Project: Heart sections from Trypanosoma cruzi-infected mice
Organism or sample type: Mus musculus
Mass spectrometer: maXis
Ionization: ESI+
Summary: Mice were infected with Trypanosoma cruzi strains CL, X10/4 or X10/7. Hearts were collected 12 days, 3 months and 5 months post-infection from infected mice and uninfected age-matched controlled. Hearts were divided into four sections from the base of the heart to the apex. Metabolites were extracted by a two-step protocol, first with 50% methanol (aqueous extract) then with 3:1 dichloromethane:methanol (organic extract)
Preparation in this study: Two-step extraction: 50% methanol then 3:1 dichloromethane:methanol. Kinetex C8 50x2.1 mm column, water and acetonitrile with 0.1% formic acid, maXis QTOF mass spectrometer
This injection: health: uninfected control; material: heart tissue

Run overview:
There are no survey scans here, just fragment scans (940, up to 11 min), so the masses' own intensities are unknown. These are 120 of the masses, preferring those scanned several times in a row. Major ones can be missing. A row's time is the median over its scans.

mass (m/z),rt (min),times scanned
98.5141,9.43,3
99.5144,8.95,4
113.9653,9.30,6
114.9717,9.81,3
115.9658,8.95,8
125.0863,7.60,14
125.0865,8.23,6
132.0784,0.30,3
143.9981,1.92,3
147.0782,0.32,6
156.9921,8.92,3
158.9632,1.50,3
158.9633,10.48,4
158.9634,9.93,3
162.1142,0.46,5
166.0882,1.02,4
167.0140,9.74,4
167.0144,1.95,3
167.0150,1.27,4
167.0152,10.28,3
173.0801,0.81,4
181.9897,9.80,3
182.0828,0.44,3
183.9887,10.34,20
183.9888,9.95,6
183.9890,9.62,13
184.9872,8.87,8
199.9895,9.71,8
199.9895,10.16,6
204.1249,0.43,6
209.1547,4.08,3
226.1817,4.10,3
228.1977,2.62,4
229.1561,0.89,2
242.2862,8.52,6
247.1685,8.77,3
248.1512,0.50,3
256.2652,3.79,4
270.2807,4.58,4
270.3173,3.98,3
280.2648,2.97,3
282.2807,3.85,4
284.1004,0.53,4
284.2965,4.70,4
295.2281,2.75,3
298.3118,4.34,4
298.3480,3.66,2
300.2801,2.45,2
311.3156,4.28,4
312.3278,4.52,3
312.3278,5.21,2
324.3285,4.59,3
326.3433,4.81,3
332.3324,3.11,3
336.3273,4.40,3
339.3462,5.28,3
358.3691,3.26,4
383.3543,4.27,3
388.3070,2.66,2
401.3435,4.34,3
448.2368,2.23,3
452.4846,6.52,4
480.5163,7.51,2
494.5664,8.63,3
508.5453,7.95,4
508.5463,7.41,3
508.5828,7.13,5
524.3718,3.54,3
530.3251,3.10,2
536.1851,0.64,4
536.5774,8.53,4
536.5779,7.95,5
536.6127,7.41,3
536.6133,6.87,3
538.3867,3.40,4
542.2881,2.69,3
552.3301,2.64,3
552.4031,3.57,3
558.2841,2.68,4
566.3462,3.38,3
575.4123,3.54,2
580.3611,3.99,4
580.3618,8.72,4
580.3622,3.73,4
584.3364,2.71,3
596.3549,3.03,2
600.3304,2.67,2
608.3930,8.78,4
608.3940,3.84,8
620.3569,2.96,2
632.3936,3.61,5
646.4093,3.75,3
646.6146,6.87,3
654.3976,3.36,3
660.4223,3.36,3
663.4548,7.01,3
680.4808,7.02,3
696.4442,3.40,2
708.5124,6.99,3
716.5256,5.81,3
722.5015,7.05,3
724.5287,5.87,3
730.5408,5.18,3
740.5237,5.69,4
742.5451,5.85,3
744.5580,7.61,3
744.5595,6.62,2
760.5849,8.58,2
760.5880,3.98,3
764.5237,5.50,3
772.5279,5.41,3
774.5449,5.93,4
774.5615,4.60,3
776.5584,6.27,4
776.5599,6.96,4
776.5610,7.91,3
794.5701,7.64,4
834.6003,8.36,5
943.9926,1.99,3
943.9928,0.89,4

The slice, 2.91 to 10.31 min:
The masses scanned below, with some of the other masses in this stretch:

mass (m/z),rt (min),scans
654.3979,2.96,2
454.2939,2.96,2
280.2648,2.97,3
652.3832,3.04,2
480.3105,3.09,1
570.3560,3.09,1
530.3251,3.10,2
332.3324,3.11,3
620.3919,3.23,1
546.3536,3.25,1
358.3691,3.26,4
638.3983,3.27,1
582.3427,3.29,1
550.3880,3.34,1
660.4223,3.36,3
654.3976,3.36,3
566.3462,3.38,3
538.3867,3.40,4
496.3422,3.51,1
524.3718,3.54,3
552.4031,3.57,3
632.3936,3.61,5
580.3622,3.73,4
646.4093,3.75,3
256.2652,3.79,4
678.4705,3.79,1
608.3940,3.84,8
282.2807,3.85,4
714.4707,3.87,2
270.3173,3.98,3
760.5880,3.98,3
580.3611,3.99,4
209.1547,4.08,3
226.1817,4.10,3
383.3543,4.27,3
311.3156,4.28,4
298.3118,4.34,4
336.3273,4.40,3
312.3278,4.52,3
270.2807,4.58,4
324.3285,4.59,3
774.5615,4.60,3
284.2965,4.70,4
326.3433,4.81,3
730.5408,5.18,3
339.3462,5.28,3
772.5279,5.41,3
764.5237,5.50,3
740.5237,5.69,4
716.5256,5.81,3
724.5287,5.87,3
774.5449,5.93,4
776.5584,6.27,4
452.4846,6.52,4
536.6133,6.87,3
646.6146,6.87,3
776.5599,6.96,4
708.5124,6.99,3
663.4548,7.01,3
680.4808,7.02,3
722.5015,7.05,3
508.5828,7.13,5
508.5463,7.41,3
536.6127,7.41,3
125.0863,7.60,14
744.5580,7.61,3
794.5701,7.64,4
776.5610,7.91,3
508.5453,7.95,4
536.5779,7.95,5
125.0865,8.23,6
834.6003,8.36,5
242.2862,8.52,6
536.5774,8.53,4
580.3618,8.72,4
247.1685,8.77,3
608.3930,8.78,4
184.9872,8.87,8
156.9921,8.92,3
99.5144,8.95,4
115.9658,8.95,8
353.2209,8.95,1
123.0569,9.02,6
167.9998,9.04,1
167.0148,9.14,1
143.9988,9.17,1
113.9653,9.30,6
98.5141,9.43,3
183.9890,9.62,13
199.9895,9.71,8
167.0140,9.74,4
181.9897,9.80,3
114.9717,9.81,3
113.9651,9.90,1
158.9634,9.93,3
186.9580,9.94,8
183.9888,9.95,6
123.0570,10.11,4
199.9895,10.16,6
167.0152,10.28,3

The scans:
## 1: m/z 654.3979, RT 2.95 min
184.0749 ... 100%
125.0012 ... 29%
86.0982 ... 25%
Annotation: The ion is C31H61NO11P+. This ion alone may not settle the call.
Peak formulas, by exact mass:
86.0982 = C5H12N+
184.0749 = C5H15NO4P+

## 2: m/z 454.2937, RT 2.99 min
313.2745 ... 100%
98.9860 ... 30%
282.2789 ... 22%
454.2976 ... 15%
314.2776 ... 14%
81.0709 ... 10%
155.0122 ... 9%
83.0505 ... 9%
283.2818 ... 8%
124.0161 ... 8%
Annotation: Lipid: LPE 16:0 (C21H44NO7P, [M+H]+).
Peak formulas, by exact mass:
81.0709 = C6H9+
83.0505 = C5H7O+
98.9860 = H4O4P+
124.0161 = C2H7NO3P+
155.0122 = C3H8O5P+
282.2789 = C18H36NO+
313.2745 = C19H37O3+
454.2976 = precursor

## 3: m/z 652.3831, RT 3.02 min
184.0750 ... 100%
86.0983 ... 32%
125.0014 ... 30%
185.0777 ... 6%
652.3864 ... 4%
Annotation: Tentative composition C31H59NO11P+.
Peak formulas, by exact mass:
86.0983 = C5H12N+
184.0750 = C5H15NO4P+
652.3864 = precursor

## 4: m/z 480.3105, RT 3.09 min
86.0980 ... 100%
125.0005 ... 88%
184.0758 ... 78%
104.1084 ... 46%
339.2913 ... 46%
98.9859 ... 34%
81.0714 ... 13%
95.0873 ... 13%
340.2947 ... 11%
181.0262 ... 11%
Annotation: The ion is C23H47NO7P+. Likely class: Glycerophospholipids.
Peak formulas, by exact mass:
81.0714 = C6H9+
86.0980 = C5H12N+
95.0873 = C7H11+
98.9859 = H4O4P+
104.1084 = C5H14NO+
181.0262 = C5H10O5P+
339.2913 = C21H39O3+

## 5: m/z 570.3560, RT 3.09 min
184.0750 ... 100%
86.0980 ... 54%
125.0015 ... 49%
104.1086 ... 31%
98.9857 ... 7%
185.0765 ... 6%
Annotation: LPC 22:5, C30H52NO7P, [M+H]+; lysophosphatidylcholine by its class-specific fragments.
Peak formulas, by exact mass:
86.0980 = C5H12N+
98.9857 = H4O4P+
104.1086 = C5H14NO+
184.0750 = C5H15NO4P+

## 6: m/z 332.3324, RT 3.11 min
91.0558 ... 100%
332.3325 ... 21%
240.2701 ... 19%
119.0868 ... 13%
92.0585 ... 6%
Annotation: [M]+ of C23H42N: Benzyl-dimethyl-tetradecylammonium, CCCCCCCCCCCCCC[N+](C)(C)Cc1ccccc1, or an isomer much like it. Likely class: Benzene and substituted derivatives.
Peak formulas, by exact mass:
91.0558 = C7H7+
119.0868 = C9H11+
240.2701 = C16H34N+ loss of C7H8
332.3325 = precursor

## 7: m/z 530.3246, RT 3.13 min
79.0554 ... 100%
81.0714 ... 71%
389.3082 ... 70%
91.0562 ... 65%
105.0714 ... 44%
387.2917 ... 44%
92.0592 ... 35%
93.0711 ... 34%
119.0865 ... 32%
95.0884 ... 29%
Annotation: The ion is C27H49NO7P+. Likely class: Glycerophospholipids.
Peak formulas, by exact mass:
79.0554 = C6H7+
81.0714 = C6H9+
91.0562 = C7H7+
93.0711 = C7H9+
105.0714 = C8H9+
119.0865 = C9H11+
387.2917 = C25H39O3+
389.3082 = C25H41O3+

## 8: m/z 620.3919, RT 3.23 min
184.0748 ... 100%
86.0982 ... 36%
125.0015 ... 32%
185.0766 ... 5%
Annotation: The ion is C31H59NO9P+. Likely class: Glycerophospholipids.
Peak formulas, by exact mass:
86.0982 = C5H12N+
184.0748 = C5H15NO4P+

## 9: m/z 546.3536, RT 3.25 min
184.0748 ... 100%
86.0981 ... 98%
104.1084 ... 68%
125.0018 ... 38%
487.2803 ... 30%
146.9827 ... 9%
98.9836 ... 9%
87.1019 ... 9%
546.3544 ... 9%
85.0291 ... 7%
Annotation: The ion is C26H54NNaO7P+. Likely class: Glycerophospholipids.
Peak formulas, by exact mass:
85.0291 = C4H5O2+
86.0981 = C5H12N+
104.1084 = C5H14NO+
146.9827 = C2H5NaO4P+
487.2803 = C23H45NaO7P+ loss of C3H9N
546.3544 = precursor

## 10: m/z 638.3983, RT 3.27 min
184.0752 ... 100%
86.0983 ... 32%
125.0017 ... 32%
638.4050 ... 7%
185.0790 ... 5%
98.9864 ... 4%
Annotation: Tentatively the lipid PC 23:1;O2 (C31H60NO10P, [M+H]+).
Peak formulas, by exact mass:
86.0983 = C5H12N+
98.9864 = H4O4P+
638.4050 = precursor

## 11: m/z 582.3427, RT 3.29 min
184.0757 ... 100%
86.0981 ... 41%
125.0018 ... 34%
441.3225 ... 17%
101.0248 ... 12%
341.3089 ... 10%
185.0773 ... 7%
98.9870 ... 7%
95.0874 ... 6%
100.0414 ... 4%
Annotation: The ion is C27H53NO10P+. Likely class: Glycerophospholipids.
Peak formulas, by exact mass:
86.0981 = C5H12N+
95.0874 = C7H11+
100.0414 = C4H6NO2+
101.0248 = C4H5O3+
341.3089 = C21H41O3+
441.3225 = C25H45O6+

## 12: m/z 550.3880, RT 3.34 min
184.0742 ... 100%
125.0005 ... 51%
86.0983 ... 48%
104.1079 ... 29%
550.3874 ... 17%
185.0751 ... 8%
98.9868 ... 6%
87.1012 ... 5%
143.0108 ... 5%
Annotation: lysophosphatidylcholine; LPC 20:1; C28H56NO7P; [M+H]+.
Peak formulas, by exact mass:
86.0983 = C5H12N+
104.1079 = C5H14NO+
143.0108 = C2H8O5P+
184.0742 = C5H15NO4P+
550.3874 = precursor

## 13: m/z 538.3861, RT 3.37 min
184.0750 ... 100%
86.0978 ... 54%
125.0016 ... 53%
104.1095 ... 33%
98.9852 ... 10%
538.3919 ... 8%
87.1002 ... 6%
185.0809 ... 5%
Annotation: LPC 19:0, C27H56NO7P, [M+H]+ (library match). Belongs to lysophosphatidylcholine.
Peak formulas, by exact mass:
86.0978 = C5H12N+
98.9852 = H4O4P+
104.1095 = C5H14NO+
184.0750 = C5H15NO4P+
538.3919 = precursor

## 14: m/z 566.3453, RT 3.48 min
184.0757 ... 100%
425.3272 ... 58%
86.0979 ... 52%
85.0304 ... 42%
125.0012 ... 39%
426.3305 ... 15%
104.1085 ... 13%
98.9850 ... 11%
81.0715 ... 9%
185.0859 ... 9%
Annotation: The ion is C27H53NO9P+. Likely class: Glycerophospholipids.
Peak formulas, by exact mass:
81.0715 = C6H9+
85.0304 = C4H5O2+
86.0979 = C5H12N+
98.9850 = H4O4P+
104.1085 = C5H14NO+
425.3272 = C25H45O5+

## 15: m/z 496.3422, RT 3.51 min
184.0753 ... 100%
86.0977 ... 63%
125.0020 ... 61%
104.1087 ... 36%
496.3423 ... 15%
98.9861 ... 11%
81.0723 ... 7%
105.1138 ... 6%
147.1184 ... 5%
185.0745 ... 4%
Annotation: Lipid: LPC 16:0 (C24H50NO7P, [M+H]+).
Peak formulas, by exact mass:
81.0723 = C6H9+
86.0977 = C5H12N+
98.9861 = H4O4P+
104.1087 = C5H14NO+
147.1184 = C11H15+
496.3423 = precursor

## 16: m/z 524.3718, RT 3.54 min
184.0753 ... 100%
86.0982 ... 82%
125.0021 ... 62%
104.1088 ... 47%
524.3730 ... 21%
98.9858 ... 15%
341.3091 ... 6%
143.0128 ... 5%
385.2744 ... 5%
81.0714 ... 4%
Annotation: Lipid: LPC 18:0 (C26H54NO7P, [M+H]+).
Peak formulas, by exact mass:
81.0714 = C6H9+
86.0982 = C5H12N+
98.9858 = H4O4P+
104.1088 = C5H14NO+
341.3091 = C21H41O3+
385.2744 = C18H42O6P+
524.3730 = precursor

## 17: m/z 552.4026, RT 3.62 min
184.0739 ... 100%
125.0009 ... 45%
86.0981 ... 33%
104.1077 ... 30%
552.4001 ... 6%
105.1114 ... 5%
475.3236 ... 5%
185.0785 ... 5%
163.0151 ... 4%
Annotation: Lipid: LPC 20:0 (C28H58NO7P, [M+H]+).
Peak formulas, by exact mass:
86.0981 = C5H12N+
104.1077 = C5H14NO+
163.0151 = C5H8O4P+
184.0739 = C5H15NO4P+
475.3236 = C25H48O6P+

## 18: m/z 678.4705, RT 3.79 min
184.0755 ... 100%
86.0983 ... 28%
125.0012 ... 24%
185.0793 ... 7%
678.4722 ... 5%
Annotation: The ion is C35H69NO9P+. Likely class: Glycerophospholipids.
Peak formulas, by exact mass:
86.0983 = C5H12N+
678.4722 = precursor

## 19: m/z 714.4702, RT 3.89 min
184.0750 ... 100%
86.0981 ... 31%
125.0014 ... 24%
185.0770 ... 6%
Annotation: The ion is C38H69NO9P+. Likely class: Glycerophospholipids.
Peak formulas, by exact mass:
86.0981 = C5H12N+
184.0750 = C5H15NO4P+

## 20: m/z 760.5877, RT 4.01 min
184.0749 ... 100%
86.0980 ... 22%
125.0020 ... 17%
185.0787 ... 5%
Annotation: phosphatidylcholine; PC 34:1; C42H82NO8P; [M+H]+.
Peak formulas, by exact mass:
86.0980 = C5H12N+
184.0749 = C5H15NO4P+

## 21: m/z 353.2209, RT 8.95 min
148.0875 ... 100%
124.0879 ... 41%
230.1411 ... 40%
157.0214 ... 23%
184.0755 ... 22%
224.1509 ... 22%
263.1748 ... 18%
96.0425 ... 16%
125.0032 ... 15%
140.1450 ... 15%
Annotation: Low-mass fragments fit 140.1450 C9H18N+. Formula: undetermined. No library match.

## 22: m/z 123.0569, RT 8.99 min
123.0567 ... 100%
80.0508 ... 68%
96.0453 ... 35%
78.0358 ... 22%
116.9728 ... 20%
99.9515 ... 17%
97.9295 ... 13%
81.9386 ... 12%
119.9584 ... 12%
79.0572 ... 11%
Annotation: Precursor loses HNCO to 80.0508, CH3NO to 78.0358. Low-mass fragments fit 80.0508 C5H6N+. Formula: undetermined. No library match.

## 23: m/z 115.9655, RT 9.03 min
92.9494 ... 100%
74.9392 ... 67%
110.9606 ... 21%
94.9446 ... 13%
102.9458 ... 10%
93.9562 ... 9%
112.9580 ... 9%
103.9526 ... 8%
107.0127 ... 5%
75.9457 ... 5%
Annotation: Likely inorganic or metal-containing ion.

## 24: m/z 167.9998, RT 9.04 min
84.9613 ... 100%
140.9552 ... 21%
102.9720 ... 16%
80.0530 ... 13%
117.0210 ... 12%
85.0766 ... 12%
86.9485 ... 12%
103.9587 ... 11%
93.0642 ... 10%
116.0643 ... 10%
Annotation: Likely inorganic or metal-containing ion. A better scan would help confirm this.

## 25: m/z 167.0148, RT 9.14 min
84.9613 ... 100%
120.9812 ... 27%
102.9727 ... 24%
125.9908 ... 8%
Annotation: Likely inorganic or metal-containing ion.

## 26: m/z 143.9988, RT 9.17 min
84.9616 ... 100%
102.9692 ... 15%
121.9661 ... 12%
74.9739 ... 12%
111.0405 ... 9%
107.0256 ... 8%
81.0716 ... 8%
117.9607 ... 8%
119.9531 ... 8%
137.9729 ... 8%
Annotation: Likely inorganic or metal-containing ion. A better scan would help confirm this.

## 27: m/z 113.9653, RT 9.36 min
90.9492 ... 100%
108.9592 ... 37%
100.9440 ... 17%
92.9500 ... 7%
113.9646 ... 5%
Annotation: Reads as iron adduct ion (FeC2H4NO+). A better scan would help confirm this.

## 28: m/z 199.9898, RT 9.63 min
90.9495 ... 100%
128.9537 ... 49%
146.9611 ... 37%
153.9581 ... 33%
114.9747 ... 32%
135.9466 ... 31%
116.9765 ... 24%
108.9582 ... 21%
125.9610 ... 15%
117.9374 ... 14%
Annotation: Likely inorganic or metal-containing ion.

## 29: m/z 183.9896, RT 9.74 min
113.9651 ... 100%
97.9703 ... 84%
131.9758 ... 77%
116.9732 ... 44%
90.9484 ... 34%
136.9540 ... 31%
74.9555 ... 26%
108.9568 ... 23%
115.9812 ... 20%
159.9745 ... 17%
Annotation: Likely inorganic or metal-containing ion.

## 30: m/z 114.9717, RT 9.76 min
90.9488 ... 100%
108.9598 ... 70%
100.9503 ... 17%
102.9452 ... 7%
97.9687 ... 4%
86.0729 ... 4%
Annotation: Likely inorganic or metal-containing ion.

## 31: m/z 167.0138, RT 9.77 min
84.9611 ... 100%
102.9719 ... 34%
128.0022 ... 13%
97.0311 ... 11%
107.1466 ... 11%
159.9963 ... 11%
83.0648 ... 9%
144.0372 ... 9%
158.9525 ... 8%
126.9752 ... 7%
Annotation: Reads as calcium adduct ion (CaC5H7N2O2+). A better scan would help confirm this.

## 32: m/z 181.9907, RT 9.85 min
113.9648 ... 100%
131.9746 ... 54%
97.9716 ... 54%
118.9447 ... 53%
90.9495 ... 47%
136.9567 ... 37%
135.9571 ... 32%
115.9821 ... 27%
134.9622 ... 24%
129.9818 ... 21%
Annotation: Likely inorganic or metal-containing ion.

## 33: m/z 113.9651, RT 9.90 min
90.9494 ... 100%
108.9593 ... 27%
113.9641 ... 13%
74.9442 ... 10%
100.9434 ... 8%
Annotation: Reads as iron adduct ion (FeC2H4NO+). A better scan would help confirm this.

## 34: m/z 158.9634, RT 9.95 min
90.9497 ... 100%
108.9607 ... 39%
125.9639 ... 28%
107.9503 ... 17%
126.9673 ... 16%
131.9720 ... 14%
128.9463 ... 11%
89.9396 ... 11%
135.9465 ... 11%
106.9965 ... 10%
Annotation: Likely salt cluster ion.

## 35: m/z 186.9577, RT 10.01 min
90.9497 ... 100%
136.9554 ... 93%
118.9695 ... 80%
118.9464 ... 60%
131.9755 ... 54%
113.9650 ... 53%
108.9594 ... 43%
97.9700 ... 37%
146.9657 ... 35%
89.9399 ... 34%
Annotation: Likely inorganic or metal-containing ion.

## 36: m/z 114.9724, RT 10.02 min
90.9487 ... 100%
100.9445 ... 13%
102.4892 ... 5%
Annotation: Likely inorganic or metal-containing ion. A better scan would help confirm this.

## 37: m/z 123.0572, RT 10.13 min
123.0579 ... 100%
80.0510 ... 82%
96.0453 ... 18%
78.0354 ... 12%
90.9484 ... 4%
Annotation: Precursor loses HNCO to 80.0510, CH3NO to 78.0354. Low-mass fragments fit 80.0510 C5H6N+. Formula: undetermined. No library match.

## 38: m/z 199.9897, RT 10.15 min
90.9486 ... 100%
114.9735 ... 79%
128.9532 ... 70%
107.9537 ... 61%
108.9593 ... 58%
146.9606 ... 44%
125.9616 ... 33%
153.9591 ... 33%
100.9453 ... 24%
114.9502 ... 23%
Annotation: Likely inorganic or metal-containing ion.

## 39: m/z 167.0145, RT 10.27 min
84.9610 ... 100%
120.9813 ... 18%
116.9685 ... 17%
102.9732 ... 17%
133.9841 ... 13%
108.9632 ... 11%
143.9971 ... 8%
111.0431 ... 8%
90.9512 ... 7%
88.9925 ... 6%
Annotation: Likely inorganic or metal-containing ion.

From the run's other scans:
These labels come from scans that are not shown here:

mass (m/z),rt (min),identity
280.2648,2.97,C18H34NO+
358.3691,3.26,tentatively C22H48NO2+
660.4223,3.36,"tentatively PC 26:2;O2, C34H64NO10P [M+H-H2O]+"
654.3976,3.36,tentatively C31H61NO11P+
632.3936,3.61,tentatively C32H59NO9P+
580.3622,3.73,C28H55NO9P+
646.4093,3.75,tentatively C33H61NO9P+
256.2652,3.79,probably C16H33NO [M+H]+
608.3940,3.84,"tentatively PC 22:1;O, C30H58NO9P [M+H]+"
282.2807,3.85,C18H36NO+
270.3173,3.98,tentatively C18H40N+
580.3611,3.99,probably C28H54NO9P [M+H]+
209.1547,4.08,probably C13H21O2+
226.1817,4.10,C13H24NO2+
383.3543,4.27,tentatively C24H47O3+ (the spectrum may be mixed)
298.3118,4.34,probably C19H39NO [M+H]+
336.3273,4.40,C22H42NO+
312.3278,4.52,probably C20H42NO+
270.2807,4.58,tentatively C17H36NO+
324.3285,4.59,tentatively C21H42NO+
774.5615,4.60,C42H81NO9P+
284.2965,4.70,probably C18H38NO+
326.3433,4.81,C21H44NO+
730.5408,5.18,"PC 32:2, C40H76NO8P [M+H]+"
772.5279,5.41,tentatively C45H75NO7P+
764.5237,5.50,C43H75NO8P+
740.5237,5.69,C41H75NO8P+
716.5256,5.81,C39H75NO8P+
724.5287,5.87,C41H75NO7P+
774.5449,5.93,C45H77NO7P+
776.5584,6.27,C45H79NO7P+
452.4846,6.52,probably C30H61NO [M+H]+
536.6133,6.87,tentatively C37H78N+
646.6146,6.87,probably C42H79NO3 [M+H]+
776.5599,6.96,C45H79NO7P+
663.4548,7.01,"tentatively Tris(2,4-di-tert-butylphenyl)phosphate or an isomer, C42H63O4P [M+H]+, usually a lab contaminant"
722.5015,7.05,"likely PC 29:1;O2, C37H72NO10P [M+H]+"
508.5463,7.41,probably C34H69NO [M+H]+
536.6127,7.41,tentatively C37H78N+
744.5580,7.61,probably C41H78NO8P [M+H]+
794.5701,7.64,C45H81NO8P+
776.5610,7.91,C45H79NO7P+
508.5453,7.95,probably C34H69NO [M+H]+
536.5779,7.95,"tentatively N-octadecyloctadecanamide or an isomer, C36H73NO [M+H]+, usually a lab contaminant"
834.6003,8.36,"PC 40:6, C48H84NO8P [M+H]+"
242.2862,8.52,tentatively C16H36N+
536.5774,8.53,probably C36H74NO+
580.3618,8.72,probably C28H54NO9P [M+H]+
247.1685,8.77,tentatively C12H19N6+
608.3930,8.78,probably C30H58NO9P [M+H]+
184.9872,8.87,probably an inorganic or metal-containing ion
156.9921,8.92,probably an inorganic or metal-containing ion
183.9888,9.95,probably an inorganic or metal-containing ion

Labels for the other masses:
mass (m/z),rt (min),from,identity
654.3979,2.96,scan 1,probably C31H61NO11P+
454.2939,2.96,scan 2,"LPE 16:0, C21H44NO7P [M+H]+"
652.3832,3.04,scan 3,tentatively C31H59NO11P+
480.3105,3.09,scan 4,C23H47NO7P+
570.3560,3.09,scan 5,"LPC 22:5, C30H52NO7P [M+H]+"
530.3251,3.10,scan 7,C27H49NO7P+
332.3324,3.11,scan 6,"Benzyl-dimethyl-tetradecylammonium or an isomer, C23H42N [M]+, usually a lab contaminant"
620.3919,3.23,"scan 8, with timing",probably [M+H-H2O]+ of the molecule that gives 638.3983 (tentatively PC 23:1;O2)
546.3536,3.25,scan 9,C26H54NNaO7P+
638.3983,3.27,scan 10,"tentatively PC 23:1;O2, C31H60NO10P [M+H]+"
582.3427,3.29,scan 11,C27H53NO10P+
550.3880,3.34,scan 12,"LPC 20:1, C28H56NO7P [M+H]+"
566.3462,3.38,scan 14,C27H53NO9P+
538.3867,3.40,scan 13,"putatively LPC 19:0, C27H56NO7P [M+H]+"
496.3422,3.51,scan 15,"LPC 16:0, C24H50NO7P [M+H]+"
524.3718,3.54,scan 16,"LPC 18:0, C26H54NO7P [M+H]+"
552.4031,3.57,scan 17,"LPC 20:0, C28H58NO7P [M+H]+"
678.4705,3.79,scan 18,C35H69NO9P+
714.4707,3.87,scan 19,C38H69NO9P+
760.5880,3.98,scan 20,"PC 34:1, C42H82NO8P [M+H]+"
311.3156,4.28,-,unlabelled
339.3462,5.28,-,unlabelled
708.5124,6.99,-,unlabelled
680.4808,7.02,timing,"probably [M+NH4]+ of the molecule that gives 663.4548 (tentatively Tris(2,4-di-tert-butylphenyl)phosphate or an isomer), usually a lab contaminant"
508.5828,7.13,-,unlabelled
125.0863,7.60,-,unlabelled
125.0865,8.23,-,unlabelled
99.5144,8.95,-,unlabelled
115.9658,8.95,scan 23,probably an inorganic or metal-containing ion
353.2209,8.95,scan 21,unlabelled
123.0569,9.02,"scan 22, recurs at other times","unlabelled (perhaps background, or a peak's tail)"
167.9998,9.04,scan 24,probably an inorganic or metal-containing ion
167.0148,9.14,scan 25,probably an inorganic or metal-containing ion
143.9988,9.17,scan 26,probably an inorganic or metal-containing ion
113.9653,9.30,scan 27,probably an iron adduct ion
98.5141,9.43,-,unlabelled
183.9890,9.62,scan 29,probably an inorganic or metal-containing ion
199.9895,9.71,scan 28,probably an inorganic or metal-containing ion
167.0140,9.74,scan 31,probably a calcium adduct ion
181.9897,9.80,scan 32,probably an inorganic or metal-containing ion
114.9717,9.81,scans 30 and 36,probably an inorganic or metal-containing ion
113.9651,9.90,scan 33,probably an iron adduct ion
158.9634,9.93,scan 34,probably a salt cluster ion
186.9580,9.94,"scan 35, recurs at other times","probably an inorganic or metal-containing ion (perhaps background, or a peak's tail)"
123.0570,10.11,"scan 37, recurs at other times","unlabelled (perhaps background, or a peak's tail)"
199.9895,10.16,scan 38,probably an inorganic or metal-containing ion
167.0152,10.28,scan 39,probably an inorganic or metal-containing ion

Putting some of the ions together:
- At 3.27 min, 2 masses probably come from one molecule, tentatively PC 23:1;O2 (C31H60NO10P): 638.3983 [M+H]+ and 620.3919 [M+H-H2O]+.
- At 7.01 min, 2 masses probably come from one molecule, tentatively Tris(2,4-di-tert-butylphenyl)phosphate or an isomer (C42H63O4P), usually a lab contaminant: 663.4548 [M+H]+ and 680.4808 [M+NH4]+.